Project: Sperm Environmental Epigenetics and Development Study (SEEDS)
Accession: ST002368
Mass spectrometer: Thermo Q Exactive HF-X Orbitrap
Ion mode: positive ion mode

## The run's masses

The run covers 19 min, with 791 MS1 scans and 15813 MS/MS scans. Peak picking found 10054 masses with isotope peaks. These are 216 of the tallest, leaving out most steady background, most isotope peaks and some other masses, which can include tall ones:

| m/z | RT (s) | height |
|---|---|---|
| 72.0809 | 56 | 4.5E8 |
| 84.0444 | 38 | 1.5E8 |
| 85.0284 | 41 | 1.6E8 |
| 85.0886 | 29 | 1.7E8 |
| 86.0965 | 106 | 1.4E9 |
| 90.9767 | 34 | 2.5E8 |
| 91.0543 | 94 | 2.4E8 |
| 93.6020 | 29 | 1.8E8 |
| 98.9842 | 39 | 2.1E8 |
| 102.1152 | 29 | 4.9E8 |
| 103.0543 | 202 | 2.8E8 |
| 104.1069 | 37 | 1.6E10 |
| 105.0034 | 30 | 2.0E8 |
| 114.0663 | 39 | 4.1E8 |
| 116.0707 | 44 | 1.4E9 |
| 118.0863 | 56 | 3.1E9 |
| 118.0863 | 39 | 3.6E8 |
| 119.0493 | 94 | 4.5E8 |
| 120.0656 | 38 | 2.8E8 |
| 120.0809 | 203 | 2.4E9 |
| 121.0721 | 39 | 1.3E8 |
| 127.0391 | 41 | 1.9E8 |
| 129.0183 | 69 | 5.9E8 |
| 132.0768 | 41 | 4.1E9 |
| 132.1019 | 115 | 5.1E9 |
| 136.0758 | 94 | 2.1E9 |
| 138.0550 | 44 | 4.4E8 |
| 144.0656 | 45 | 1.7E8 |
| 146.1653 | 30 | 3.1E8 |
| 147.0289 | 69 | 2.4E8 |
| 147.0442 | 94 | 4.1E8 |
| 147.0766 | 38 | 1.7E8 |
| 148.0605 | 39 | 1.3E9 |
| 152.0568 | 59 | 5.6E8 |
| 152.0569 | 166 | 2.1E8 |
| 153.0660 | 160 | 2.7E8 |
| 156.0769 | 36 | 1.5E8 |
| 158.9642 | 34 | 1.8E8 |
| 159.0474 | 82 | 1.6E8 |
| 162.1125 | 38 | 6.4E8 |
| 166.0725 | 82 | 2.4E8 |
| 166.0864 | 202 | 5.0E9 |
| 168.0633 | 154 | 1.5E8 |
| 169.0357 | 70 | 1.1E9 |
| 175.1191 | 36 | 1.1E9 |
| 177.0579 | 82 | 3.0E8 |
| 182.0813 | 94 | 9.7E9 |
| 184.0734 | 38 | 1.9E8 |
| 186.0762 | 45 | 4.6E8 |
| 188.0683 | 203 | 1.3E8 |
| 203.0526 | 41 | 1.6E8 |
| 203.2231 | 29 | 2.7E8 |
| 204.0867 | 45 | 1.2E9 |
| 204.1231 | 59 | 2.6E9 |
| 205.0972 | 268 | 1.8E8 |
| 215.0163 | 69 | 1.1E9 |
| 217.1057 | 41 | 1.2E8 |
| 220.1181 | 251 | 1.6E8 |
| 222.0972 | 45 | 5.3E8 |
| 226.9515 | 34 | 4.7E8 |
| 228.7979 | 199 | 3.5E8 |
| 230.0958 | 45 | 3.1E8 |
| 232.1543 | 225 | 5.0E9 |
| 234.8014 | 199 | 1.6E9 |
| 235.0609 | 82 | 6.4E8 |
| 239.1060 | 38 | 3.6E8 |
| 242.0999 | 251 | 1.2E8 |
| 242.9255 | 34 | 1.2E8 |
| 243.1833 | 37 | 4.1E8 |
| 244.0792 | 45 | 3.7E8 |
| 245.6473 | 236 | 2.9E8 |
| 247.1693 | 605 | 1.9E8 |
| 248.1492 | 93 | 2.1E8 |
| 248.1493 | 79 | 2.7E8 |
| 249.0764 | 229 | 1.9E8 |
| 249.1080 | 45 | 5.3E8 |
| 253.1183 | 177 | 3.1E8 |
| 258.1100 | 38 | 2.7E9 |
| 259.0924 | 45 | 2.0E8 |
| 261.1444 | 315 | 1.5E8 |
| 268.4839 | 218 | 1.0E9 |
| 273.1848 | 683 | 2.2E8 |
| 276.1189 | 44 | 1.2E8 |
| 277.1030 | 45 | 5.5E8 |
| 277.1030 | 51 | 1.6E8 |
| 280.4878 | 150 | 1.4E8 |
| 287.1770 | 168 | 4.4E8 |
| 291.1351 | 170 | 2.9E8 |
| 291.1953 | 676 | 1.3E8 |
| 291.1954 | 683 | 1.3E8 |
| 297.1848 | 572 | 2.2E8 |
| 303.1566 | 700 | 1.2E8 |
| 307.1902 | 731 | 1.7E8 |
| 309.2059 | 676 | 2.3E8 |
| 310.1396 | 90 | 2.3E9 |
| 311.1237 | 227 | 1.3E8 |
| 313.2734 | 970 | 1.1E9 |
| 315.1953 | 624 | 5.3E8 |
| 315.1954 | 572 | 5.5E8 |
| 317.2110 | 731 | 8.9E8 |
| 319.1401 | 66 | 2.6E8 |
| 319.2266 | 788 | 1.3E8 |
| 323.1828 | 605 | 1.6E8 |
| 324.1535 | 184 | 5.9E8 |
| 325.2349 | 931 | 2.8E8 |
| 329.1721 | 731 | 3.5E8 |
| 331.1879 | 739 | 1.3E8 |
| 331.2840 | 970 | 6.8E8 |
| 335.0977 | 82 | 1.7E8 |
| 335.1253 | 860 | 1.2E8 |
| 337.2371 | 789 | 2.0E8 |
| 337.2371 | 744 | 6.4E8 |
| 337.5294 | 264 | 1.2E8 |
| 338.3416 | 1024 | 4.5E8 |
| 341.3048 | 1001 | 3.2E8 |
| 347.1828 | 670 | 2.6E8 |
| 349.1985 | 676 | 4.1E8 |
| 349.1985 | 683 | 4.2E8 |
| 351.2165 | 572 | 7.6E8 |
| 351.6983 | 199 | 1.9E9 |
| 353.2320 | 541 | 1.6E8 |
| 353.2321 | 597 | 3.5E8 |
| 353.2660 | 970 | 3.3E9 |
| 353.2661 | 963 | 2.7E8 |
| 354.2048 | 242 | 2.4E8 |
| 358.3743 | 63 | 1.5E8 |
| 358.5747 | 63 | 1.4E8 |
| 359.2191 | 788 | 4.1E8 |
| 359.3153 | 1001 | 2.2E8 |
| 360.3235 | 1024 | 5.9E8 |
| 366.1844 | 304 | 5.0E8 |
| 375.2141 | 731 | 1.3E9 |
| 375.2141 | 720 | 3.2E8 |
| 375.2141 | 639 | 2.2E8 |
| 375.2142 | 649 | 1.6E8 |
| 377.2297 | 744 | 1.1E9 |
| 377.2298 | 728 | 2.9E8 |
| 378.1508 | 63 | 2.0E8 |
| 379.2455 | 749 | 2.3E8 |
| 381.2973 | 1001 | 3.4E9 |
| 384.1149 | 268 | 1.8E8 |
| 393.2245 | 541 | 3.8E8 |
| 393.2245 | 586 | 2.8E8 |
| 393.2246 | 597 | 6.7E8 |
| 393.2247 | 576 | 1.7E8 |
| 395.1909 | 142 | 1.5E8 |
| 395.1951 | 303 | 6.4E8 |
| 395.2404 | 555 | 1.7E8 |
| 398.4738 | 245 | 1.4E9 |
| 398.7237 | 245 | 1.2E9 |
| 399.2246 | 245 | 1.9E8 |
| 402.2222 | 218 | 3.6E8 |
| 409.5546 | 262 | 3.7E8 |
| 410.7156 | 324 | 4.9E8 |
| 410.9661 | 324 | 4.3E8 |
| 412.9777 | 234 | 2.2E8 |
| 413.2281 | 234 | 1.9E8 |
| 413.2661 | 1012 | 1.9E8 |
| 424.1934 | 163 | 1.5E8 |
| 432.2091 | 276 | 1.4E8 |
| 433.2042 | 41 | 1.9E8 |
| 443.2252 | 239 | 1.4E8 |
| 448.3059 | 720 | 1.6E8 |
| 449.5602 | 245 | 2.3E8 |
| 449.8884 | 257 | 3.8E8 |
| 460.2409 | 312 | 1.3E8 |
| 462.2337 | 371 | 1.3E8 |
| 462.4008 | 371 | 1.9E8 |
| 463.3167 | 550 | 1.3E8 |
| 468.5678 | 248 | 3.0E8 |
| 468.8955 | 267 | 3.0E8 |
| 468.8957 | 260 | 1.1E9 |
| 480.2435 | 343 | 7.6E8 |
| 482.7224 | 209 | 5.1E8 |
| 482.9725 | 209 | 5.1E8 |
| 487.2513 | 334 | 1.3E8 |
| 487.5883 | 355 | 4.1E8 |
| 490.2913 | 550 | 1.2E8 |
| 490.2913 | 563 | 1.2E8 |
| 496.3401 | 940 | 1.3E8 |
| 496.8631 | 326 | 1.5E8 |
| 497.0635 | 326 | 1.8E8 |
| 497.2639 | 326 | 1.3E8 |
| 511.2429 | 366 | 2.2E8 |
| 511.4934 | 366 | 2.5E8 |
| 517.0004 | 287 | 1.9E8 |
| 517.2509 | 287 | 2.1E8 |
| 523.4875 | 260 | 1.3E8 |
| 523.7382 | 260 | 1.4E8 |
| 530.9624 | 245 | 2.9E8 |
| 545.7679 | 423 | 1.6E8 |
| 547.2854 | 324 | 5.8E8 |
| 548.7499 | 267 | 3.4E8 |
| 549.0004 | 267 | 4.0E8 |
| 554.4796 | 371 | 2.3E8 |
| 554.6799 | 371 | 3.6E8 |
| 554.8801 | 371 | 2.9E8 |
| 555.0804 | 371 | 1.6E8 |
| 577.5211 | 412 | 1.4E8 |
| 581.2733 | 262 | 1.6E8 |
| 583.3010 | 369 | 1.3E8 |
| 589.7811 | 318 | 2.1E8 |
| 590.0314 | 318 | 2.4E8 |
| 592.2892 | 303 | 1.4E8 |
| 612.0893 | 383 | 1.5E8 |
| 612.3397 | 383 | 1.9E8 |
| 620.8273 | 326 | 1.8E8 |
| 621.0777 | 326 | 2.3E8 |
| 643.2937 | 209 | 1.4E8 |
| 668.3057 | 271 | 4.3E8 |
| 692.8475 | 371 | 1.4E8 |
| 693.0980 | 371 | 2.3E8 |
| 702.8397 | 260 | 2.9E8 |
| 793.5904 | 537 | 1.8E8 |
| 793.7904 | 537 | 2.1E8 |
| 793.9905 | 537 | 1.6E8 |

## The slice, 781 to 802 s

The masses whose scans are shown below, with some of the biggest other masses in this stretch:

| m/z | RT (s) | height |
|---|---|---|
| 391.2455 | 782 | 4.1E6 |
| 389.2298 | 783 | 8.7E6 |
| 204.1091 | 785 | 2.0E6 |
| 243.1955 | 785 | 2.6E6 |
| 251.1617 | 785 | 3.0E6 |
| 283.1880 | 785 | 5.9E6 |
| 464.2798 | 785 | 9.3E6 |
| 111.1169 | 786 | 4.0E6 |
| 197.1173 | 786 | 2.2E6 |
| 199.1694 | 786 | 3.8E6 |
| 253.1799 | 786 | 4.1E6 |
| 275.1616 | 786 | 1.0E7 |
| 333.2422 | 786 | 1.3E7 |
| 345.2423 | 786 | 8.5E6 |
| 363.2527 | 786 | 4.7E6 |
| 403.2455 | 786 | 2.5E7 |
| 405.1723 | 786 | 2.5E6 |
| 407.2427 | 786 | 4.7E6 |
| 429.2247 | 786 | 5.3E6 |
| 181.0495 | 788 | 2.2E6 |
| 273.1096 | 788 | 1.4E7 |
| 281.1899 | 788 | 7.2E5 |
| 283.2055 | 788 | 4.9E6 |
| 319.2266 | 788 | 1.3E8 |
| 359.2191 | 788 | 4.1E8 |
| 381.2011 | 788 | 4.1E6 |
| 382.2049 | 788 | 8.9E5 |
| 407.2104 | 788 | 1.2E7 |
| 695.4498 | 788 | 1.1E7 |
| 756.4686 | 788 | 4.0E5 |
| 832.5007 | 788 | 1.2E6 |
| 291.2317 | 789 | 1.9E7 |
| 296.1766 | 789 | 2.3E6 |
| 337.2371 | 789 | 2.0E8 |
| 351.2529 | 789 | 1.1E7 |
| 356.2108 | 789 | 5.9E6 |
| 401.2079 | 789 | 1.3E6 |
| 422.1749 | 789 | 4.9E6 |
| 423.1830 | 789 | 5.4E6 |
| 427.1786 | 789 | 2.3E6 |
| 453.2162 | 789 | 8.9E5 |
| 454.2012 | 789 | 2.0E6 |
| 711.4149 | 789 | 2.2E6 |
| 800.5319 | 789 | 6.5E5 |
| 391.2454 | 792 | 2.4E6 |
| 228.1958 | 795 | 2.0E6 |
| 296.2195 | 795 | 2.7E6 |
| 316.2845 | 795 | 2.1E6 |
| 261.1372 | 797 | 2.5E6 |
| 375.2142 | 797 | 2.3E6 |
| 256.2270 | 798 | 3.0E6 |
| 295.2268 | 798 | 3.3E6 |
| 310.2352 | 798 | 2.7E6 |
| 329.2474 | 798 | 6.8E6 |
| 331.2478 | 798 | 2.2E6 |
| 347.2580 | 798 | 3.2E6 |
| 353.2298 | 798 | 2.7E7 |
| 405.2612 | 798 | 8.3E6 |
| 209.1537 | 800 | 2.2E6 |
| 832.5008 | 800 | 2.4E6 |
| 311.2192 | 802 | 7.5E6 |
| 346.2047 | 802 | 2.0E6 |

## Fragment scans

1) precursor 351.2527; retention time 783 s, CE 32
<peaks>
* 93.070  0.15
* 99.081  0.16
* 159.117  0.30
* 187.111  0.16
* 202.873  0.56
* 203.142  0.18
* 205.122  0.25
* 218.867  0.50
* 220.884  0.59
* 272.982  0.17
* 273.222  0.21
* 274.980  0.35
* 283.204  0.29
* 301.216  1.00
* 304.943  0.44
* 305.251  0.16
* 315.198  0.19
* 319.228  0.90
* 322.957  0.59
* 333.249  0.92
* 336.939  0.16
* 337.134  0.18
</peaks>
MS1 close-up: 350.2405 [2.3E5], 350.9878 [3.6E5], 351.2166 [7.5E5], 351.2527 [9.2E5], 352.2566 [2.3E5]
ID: Tentative composition C21H35O4+. A better scan would help confirm this. The spectrum may be mixed.

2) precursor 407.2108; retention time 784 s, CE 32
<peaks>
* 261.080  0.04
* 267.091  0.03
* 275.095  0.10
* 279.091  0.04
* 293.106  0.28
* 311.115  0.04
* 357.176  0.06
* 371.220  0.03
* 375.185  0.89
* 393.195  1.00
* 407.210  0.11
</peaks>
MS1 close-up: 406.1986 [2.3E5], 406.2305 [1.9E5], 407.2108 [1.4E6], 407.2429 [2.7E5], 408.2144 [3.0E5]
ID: Reads as metal adduct ion.

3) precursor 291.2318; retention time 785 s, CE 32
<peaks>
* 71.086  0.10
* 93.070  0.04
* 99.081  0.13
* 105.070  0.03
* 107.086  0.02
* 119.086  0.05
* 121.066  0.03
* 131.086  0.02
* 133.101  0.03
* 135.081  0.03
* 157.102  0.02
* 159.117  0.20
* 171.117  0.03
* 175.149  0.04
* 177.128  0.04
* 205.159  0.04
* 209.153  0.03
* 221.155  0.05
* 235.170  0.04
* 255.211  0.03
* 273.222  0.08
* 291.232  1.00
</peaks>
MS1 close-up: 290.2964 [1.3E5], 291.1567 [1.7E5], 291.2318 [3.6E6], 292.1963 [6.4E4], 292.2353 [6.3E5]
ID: The ion is C19H31O2+.
Annotated peaks: 71.086 C5H11+; 93.070 C7H9+; 99.081 C6H11O+; 105.070 C8H9+; 107.086 C8H11+; 119.086 C9H11+; 121.066 C8H9O+; 131.086 C10H11+; 133.101 C10H13+; 135.081 C9H11O+; 157.102 C12H13+; 159.117 C12H15+; 175.149 C13H19+; 177.128 C12H17O+; 205.159 C14H21O+ loss of C5H10O; 209.153 C13H21O2+ loss of C6H10; 221.155 C14H21O2+ loss of C5H10; 235.170 C15H23O2+ loss of C4H8; 255.211 C19H27+ loss of 2 H2O; 273.222 C19H29O+ loss of H2O; 291.232 C19H31O2+ (precursor)

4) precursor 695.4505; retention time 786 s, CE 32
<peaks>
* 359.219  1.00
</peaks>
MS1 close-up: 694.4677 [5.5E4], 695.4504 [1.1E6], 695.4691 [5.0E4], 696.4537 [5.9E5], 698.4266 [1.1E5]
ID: Tentative composition C40H64NaO8+. A better scan would help confirm this.
Annotated peaks: 359.219 C20H32NaO4+

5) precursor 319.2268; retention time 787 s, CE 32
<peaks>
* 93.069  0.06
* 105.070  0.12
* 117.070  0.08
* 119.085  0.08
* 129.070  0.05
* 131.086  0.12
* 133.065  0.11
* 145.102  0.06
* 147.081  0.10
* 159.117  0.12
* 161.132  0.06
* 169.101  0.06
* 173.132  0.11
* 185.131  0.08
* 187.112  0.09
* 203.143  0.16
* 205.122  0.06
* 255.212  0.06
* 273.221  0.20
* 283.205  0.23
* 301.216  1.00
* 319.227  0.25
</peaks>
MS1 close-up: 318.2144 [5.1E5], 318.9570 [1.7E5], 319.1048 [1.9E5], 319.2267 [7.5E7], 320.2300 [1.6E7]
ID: The ion is C20H31O3+.
Annotated peaks: 93.069 C7H9+; 105.070 C8H9+; 117.070 C9H9+; 119.085 C9H11+; 129.070 C10H9+; 131.086 C10H11+; 133.065 C9H9O+; 145.102 C11H13+; 147.081 C10H11O+; 159.117 C12H15+; 161.132 C12H17+; 169.101 C13H13+; 173.132 C13H17+; 187.112 C13H15O+; 203.143 C14H19O+; 205.122 C13H17O2+; 273.221 C19H29O+ loss of CH2O2; 283.205 C20H27O+ loss of 2 H2O; 301.216 C20H29O2+ loss of H2O; 319.227 C20H31O3+ (precursor)

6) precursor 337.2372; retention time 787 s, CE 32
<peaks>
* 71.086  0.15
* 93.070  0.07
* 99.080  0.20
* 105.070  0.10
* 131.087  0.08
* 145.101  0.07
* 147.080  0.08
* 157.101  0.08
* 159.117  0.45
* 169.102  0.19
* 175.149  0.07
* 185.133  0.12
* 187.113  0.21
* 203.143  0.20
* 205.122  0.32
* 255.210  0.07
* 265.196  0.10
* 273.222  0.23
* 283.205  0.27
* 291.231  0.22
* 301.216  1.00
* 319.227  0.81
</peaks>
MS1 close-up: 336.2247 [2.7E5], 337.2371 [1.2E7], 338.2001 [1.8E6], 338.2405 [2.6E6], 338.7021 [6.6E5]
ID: The ion is C20H33O4+.
Annotated peaks: 71.086 C5H11+; 93.070 C7H9+; 99.080 C6H11O+; 105.070 C8H9+; 131.087 C10H11+; 145.101 C11H13+; 147.080 C10H11O+; 157.101 C12H13+; 159.117 C12H15+; 169.102 C13H13+; 175.149 C13H19+; 185.133 C14H17+; 203.143 C14H19O+; 205.122 C13H17O2+; 255.210 C19H27+; 265.196 C20H25+; 273.222 C19H29O+ loss of CH2O2 + H2O; 283.205 C20H27O+ loss of 3 H2O; 291.231 C19H31O2+ loss of CH2O2; 301.216 C20H29O2+ loss of 2 H2O; 319.227 C20H31O3+ loss of H2O

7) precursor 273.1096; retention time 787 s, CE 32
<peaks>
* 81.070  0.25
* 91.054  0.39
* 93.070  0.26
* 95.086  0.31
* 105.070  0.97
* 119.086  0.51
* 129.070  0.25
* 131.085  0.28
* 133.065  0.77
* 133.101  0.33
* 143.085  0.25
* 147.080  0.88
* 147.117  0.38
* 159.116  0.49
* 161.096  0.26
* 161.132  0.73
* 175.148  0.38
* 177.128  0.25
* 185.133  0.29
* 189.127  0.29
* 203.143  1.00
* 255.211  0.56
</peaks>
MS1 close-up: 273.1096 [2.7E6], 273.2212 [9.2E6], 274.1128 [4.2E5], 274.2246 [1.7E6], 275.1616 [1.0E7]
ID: The ion is C14H18NaO4+. Another ion of the same compound would help confirm this. The spectrum may be mixed.
Annotated peaks: 81.070 C6H9+; 91.054 C7H7+; 93.070 C7H9+; 95.086 C7H11+; 105.070 C8H9+; 119.086 C9H11+; 129.070 C10H9+; 131.085 C10H11+; 133.065 C9H9O+; 133.101 C10H13+; 143.085 C11H11+; 147.080 C10H11O+; 147.117 C11H15+; 159.116 C12H15+; 161.096 C11H13O+; 161.132 C12H17+; 177.128 C12H17O+ loss of C2HNaO3; 189.127 C13H17O+ loss of CHNaO3

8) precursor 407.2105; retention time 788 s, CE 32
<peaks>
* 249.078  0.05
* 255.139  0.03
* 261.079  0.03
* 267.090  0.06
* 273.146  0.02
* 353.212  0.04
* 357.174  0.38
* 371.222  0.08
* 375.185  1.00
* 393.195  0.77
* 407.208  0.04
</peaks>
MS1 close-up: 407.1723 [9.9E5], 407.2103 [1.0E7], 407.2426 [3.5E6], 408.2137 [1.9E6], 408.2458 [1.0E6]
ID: Reads as metal adduct ion.

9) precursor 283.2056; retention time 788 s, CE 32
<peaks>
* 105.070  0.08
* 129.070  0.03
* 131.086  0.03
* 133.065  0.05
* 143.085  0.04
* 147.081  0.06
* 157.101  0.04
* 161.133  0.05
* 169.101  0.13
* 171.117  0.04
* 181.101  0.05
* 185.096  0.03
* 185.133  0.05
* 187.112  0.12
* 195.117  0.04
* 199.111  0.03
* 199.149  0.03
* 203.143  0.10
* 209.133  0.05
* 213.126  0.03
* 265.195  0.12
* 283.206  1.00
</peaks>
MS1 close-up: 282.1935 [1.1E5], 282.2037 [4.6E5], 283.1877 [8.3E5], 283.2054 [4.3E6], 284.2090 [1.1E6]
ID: The ion is C20H27O+.
Annotated peaks: 105.070 C8H9+; 129.070 C10H9+; 131.086 C10H11+; 133.065 C9H9O+; 143.085 C11H11+; 147.081 C10H11O+; 157.101 C12H13+; 161.133 C12H17+; 169.101 C13H13+; 171.117 C13H15+; 181.101 C14H13+; 185.096 C13H13O+ loss of C7H14; 185.133 C14H17+ loss of C6H10O; 187.112 C13H15O+ loss of C7H12; 195.117 C15H15+ loss of C5H12O; 199.111 C14H15O+ loss of C6H12; 199.149 C15H19+ loss of C5H8O; 203.143 C14H19O+ loss of C6H8; 209.133 C16H17+ loss of C4H10O; 265.195 C20H25+ loss of H2O; 283.206 C20H27O+ (precursor)

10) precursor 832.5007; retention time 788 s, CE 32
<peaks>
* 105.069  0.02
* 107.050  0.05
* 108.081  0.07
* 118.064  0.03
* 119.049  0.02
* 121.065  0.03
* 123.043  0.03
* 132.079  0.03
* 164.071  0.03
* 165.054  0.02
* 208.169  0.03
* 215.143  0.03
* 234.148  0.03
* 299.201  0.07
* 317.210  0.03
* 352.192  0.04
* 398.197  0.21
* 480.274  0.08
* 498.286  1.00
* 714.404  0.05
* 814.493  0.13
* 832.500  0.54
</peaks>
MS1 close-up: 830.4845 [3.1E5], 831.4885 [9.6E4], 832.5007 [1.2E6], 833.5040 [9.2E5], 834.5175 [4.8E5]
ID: Neutral losses: H2O to 814.493. Low-mass fragments fit 108.081 C7H10N+.

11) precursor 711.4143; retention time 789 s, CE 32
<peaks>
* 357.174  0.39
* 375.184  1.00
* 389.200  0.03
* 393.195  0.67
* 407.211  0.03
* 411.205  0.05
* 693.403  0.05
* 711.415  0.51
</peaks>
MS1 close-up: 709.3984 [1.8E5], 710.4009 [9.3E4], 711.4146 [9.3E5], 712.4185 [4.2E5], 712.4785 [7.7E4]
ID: Ranked ion formulas (unconfirmed): C40H60N2O7P+, score 0.22; C38H63O10S+, score 0.08.

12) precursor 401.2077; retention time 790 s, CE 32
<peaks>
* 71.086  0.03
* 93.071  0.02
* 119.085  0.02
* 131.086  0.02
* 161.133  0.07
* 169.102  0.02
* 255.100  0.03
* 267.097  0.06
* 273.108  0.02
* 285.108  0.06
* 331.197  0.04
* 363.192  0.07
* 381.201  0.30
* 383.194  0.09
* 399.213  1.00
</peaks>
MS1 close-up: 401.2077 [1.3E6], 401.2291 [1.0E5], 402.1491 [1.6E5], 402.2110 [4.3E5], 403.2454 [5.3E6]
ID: Neutral losses: HF to 381.201. Low-mass fragments fit 161.133 C12H17+.

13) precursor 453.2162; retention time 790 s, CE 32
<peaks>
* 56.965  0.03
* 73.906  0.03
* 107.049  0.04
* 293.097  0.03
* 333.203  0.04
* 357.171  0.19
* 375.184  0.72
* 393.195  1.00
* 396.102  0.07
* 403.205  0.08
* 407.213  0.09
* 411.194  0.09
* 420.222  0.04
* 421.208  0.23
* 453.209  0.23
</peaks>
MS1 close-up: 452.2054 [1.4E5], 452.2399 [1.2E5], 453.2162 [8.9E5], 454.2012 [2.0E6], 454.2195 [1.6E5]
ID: Neutral losses: C2H4O2 to 393.195. Ranked ion formulas (unconfirmed): C21H33N4O5S+, score 0.11.

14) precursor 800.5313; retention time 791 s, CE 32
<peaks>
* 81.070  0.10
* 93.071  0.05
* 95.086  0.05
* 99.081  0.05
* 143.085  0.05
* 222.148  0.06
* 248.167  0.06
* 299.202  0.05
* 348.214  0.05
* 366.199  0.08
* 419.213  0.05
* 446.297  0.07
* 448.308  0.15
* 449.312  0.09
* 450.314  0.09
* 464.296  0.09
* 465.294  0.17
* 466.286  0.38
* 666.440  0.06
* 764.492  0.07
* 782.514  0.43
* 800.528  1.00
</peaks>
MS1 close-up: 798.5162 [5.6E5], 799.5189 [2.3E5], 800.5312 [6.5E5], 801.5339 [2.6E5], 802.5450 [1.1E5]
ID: Low-mass fragments fit 99.081 C6H11O+, 95.086 C7H11+, 93.071 C7H9+, 81.070 C6H9+.

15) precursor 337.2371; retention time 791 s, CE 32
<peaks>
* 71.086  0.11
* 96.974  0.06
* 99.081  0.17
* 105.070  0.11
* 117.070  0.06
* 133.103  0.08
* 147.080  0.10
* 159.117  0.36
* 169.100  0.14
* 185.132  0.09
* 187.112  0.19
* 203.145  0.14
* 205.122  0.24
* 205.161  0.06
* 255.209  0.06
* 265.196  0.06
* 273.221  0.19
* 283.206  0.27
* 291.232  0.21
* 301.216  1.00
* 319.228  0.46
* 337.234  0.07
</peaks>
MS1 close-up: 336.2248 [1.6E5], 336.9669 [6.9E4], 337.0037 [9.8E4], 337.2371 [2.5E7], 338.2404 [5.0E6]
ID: Likely formula C20H32O4 ([M+H]+, ion C20H33O4+).
Annotated peaks: 71.086 C5H11+; 99.081 C6H11O+; 105.070 C8H9+; 117.070 C9H9+; 147.080 C10H11O+; 159.117 C12H15+; 185.132 C14H17+; 205.122 C13H17O2+; 265.196 C20H25+; 273.221 C19H29O+ loss of CH2O2 + H2O; 283.206 C20H27O+ loss of 3 H2O; 291.232 C19H31O2+ loss of CH2O2; 301.216 C20H29O2+ loss of 2 H2O; 319.228 C20H31O3+ loss of H2O; 337.234 C20H33O4+ (precursor)
Candidates for C20H32O4 [M+H]+, with the chance of each: PGB1, CCCCCC(O)C=CC1=C(CCCCCCC(=O)O)C(=O)CC1: 0.49; not listed: 0.51

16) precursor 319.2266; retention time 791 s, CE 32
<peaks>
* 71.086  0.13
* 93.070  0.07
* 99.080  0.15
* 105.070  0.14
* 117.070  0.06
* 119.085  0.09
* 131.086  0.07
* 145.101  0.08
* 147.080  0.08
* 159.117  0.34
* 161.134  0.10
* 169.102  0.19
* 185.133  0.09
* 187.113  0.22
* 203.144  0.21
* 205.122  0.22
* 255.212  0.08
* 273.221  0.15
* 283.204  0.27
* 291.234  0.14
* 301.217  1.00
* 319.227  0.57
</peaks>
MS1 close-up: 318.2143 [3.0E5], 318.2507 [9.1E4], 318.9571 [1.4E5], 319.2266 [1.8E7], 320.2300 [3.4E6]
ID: Elutes with scan 15, and the two masses fit one molecule, C20H32O4, as [M+H]+ there and [M+H-H2O]+ here. The ion is then C20H31O3+.
Annotated peaks: 71.086 C5H11+; 93.070 C7H9+; 99.080 C6H11O+; 105.070 C8H9+; 117.070 C9H9+; 119.085 C9H11+; 131.086 C10H11+; 145.101 C11H13+; 147.080 C10H11O+; 159.117 C12H15+; 169.102 C13H13+; 185.133 C14H17+; 203.144 C14H19O+; 205.122 C13H17O2+; 273.221 C19H29O+ loss of CH2O2; 301.217 C20H29O2+ loss of H2O; 319.227 C20H31O3+ (precursor)

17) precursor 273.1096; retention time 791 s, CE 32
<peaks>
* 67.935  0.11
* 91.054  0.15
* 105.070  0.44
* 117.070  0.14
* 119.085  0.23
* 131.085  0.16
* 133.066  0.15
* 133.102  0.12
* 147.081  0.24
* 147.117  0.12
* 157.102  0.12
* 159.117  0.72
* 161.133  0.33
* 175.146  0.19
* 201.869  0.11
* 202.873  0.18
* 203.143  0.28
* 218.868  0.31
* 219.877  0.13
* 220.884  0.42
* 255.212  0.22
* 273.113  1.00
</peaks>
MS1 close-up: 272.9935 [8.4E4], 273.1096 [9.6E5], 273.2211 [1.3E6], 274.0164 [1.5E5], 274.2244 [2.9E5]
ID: Tentatively Dipropyl phthalate, CCCOC(=O)c1ccccc1C(=O)OCCC or a related isomer (C14H18O4, [M+Na]+). Class: Benzene and substituted derivatives. Another ion of the same compound would help confirm this. The spectrum may be mixed.
Annotated peaks: 91.054 C7H7+; 105.070 C8H9+; 117.070 C9H9+; 119.085 C9H11+; 131.085 C10H11+; 133.066 C9H9O+; 133.102 C10H13+; 147.081 C10H11O+; 147.117 C11H15+; 157.102 C12H13+; 159.117 C12H15+; 161.133 C12H17+; 273.113 C14H18NaO4+ (precursor)

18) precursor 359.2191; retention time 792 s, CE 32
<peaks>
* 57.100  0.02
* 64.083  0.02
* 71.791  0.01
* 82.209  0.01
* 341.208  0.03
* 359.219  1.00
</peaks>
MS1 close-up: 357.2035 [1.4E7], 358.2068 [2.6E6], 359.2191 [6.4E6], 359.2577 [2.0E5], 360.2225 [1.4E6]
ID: Appears at about the same time as scan 15, and together they fit one molecule, C20H32O4, as [M+H]+ there and [M+Na]+ here. So this ion is probably C20H32NaO4+.

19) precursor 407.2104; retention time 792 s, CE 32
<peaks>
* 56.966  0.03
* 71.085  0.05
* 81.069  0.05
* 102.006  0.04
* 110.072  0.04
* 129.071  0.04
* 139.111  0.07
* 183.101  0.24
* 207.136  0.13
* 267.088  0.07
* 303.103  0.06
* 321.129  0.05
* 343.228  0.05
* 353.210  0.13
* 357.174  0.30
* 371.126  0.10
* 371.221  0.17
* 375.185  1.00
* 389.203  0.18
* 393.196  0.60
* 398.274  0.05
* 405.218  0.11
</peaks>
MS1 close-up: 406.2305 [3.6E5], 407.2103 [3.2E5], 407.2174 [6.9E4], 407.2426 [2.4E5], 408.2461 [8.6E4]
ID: Neutral losses: CH4O to 375.185. Low-mass fragments fit 71.085 C5H11+.

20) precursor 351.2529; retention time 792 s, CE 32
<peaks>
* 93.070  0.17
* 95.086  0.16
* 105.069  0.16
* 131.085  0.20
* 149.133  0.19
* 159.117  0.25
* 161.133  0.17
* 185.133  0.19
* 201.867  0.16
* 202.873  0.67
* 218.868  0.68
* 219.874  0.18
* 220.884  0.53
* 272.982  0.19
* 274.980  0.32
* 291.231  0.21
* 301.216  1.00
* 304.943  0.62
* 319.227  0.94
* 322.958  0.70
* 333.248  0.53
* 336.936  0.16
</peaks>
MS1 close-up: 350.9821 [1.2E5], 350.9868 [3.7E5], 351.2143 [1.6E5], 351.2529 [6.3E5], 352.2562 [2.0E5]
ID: The ion is C21H35O4+. The spectrum may be mixed.

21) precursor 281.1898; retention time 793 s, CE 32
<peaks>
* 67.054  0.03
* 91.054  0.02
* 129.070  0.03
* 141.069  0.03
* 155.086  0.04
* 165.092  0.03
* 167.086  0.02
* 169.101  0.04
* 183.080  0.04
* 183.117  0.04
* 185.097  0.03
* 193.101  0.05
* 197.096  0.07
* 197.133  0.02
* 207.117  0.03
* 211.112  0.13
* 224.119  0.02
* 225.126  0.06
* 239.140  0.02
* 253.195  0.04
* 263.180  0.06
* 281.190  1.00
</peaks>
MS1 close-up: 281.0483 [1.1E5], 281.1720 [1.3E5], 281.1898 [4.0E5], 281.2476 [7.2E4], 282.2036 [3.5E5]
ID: The ion is C20H25O+. May be an in-source fragment.
Annotated peaks: 67.054 C5H7+; 91.054 C7H7+; 129.070 C10H9+; 141.069 C11H9+; 155.086 C12H11+; 167.086 C13H11+; 169.101 C13H13+; 183.080 C13H11O+ loss of C7H14; 183.117 C14H15+ loss of C6H10O; 185.097 C13H13O+ loss of C7H12; 193.101 C15H13+ loss of C5H12O; 197.096 C14H13O+ loss of C6H12; 197.133 C15H17+ loss of C5H8O; 207.117 C16H15+ loss of C4H10O; 211.112 C15H15O+ loss of C5H10; 224.119 C16H16O+•; 253.195 C19H25+ loss of CO; 263.180 C20H23+ loss of H2O; 281.190 C20H25O+ (precursor)

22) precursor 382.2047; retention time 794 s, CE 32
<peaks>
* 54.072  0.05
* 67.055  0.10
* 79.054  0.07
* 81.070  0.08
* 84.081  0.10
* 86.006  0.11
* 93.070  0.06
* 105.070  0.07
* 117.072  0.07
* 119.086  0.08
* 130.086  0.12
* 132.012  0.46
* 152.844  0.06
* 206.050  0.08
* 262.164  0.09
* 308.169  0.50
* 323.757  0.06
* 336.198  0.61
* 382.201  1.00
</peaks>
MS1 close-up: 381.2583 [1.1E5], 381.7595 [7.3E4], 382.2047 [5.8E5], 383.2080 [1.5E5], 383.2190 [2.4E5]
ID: Low-mass fragments fit 130.086 C6H12NO2+, 119.086 C9H11+, 105.070 C8H9+, 93.070 C7H9+, 84.081 C5H10N+, 81.070 C6H9+, 79.054 C6H7+, 67.055 C5H7+.

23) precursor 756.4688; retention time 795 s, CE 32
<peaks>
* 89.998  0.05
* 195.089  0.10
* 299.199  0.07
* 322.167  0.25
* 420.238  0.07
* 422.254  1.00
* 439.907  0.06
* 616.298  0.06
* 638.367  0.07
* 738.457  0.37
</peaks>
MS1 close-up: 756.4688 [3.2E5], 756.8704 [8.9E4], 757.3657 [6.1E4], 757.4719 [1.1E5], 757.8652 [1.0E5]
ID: Neutral losses: H2O to 738.457.

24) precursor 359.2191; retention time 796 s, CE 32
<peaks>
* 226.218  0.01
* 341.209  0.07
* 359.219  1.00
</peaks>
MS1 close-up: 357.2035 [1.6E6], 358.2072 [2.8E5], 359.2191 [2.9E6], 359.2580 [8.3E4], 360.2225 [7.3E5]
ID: Appears at about the same time as scan 15, and together they fit one molecule, C20H32O4, as [M+H]+ there and [M+Na]+ here. That would make the ion C20H32NaO4+.
Annotated peaks: 341.209 C20H30NaO3+ loss of H2O; 359.219 C20H32NaO4+ (precursor)

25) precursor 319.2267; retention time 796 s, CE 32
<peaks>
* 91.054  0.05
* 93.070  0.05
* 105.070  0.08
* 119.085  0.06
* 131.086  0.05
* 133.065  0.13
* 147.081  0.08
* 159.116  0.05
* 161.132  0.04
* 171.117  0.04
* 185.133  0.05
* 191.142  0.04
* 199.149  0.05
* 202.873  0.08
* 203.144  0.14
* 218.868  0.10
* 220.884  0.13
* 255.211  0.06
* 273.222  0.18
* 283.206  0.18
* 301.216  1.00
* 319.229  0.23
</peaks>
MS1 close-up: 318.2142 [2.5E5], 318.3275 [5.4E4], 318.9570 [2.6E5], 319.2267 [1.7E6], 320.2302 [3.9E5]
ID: Comes out with scan 15, and together they fit one molecule, C20H32O4, as [M+H]+ there and [M+H-H2O]+ here. The ion is then C20H31O3+.
Annotated peaks: 91.054 C7H7+; 93.070 C7H9+; 105.070 C8H9+; 119.085 C9H11+; 131.086 C10H11+; 133.065 C9H9O+; 147.081 C10H11O+; 159.116 C12H15+; 161.132 C12H17+; 171.117 C13H15+; 185.133 C14H17+; 199.149 C15H19+; 203.144 C14H19O+; 255.211 C19H27+ loss of CH2O2 + H2O; 273.222 C19H29O+ loss of CH2O2; 283.206 C20H27O+ loss of 2 H2O; 301.216 C20H29O2+ loss of H2O; 319.229 C20H31O3+ (precursor)

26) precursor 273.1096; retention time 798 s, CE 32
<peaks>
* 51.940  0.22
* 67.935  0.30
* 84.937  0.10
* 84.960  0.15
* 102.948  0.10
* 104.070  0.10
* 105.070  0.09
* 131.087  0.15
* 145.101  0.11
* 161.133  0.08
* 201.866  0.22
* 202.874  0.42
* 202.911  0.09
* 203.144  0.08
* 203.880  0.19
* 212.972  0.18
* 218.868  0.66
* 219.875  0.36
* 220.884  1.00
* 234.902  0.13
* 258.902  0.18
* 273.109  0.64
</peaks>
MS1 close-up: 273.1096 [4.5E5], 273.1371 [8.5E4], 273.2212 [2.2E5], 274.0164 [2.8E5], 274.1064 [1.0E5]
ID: Reads as inorganic or metal-containing ion.

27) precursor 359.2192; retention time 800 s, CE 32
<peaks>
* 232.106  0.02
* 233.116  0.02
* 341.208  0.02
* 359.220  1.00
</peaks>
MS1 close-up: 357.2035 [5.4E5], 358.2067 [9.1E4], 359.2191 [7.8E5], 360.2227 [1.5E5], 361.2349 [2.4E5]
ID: Comes out with scan 15, and together they fit one molecule, C20H32O4, as [M+H]+ there and [M+Na]+ here. That would make the ion C20H32NaO4+.
Annotated peaks: 233.116 C12H18NaO3+; 341.208 C20H30NaO3+ loss of H2O; 359.220 C20H32NaO4+ (precursor)

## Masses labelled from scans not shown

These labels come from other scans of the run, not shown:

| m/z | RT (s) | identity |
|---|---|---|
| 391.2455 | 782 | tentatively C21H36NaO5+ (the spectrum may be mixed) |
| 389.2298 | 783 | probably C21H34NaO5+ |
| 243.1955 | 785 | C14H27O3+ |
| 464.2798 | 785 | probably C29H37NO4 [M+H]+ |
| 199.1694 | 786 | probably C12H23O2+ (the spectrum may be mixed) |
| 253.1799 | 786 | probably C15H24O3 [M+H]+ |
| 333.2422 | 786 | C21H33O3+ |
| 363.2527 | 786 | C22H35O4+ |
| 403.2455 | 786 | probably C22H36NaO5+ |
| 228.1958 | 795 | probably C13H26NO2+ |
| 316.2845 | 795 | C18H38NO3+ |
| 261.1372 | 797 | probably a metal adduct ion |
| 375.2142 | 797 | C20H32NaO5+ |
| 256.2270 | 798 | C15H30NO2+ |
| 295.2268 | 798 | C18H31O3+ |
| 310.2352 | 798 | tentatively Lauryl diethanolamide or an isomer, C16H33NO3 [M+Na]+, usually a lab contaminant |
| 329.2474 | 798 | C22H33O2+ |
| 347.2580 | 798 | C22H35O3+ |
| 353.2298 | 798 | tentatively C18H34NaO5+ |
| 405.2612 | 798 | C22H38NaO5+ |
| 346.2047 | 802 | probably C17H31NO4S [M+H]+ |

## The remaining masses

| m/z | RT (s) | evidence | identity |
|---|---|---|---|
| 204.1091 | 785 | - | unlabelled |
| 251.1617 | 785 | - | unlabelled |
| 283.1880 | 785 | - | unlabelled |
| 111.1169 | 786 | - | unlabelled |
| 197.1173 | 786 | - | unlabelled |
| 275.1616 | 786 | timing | probably [M+Na]+ of the molecule that gives 253.1799 (C15H24O3) |
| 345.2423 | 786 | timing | probably [M+H-H2O]+ of the molecule that gives 363.2527 (C22H34O4) |
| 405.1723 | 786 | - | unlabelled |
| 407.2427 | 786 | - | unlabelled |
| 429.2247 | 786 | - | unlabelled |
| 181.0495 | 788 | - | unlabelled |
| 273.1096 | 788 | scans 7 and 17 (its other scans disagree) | tentatively Dipropyl phthalate or an isomer, C14H18O4 [M+Na]+ (the spectrum may be mixed), usually a lab contaminant |
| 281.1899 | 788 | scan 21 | C20H25O+ |
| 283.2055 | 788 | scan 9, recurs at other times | C20H27O+ (perhaps background, or a peak's tail) |
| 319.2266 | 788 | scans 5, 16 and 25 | C20H31O3+ |
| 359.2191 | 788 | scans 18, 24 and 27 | probably C20H32O4 [M+Na]+ |
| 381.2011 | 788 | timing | probably [M+2Na-H]+ of the molecule that gives 359.2191 (C20H32O4) |
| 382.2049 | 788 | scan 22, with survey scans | probably an isotope peak of 381.2011 |
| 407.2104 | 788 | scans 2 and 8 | probably a metal adduct ion |
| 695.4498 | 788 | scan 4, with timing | probably [2M+Na]+ of the molecule that gives 359.2191 (C20H32O4) |
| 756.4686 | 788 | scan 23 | unlabelled |
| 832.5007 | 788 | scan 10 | unlabelled |
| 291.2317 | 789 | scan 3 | C19H31O2+ |
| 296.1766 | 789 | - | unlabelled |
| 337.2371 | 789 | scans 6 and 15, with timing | probably [M+H]+ of the molecule that gives 359.2191 (C20H32O4) |
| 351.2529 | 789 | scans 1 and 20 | tentatively C21H35O4+ (the spectrum may be mixed) |
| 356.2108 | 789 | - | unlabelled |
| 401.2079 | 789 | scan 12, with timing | probably [M+K]+ of the molecule that gives 363.2527 (C22H34O4) |
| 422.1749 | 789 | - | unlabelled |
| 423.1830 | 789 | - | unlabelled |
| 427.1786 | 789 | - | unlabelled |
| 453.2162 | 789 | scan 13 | unlabelled |
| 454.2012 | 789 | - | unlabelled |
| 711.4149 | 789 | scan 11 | unlabelled |
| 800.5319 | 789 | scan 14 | unlabelled |
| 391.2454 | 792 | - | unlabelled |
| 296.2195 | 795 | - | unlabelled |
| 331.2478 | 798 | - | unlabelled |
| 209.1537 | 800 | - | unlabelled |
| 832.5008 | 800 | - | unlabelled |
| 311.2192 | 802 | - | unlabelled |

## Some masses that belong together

- At 786 s, 2 masses probably come from one molecule, C15H24O3: 253.1799 [M+H]+ and 275.1616 [M+Na]+.
- At 786 s, 3 masses probably come from one molecule, C22H34O4: 363.2527 [M+H]+, 401.2079 [M+K]+ and 345.2423 [M+H-H2O]+.
- At 788 s, 4 masses probably come from one molecule, C20H32O4: 359.2191 [M+Na]+, 337.2371 [M+H]+, 381.2011 [M+2Na-H]+ and 695.4498 [2M+Na]+.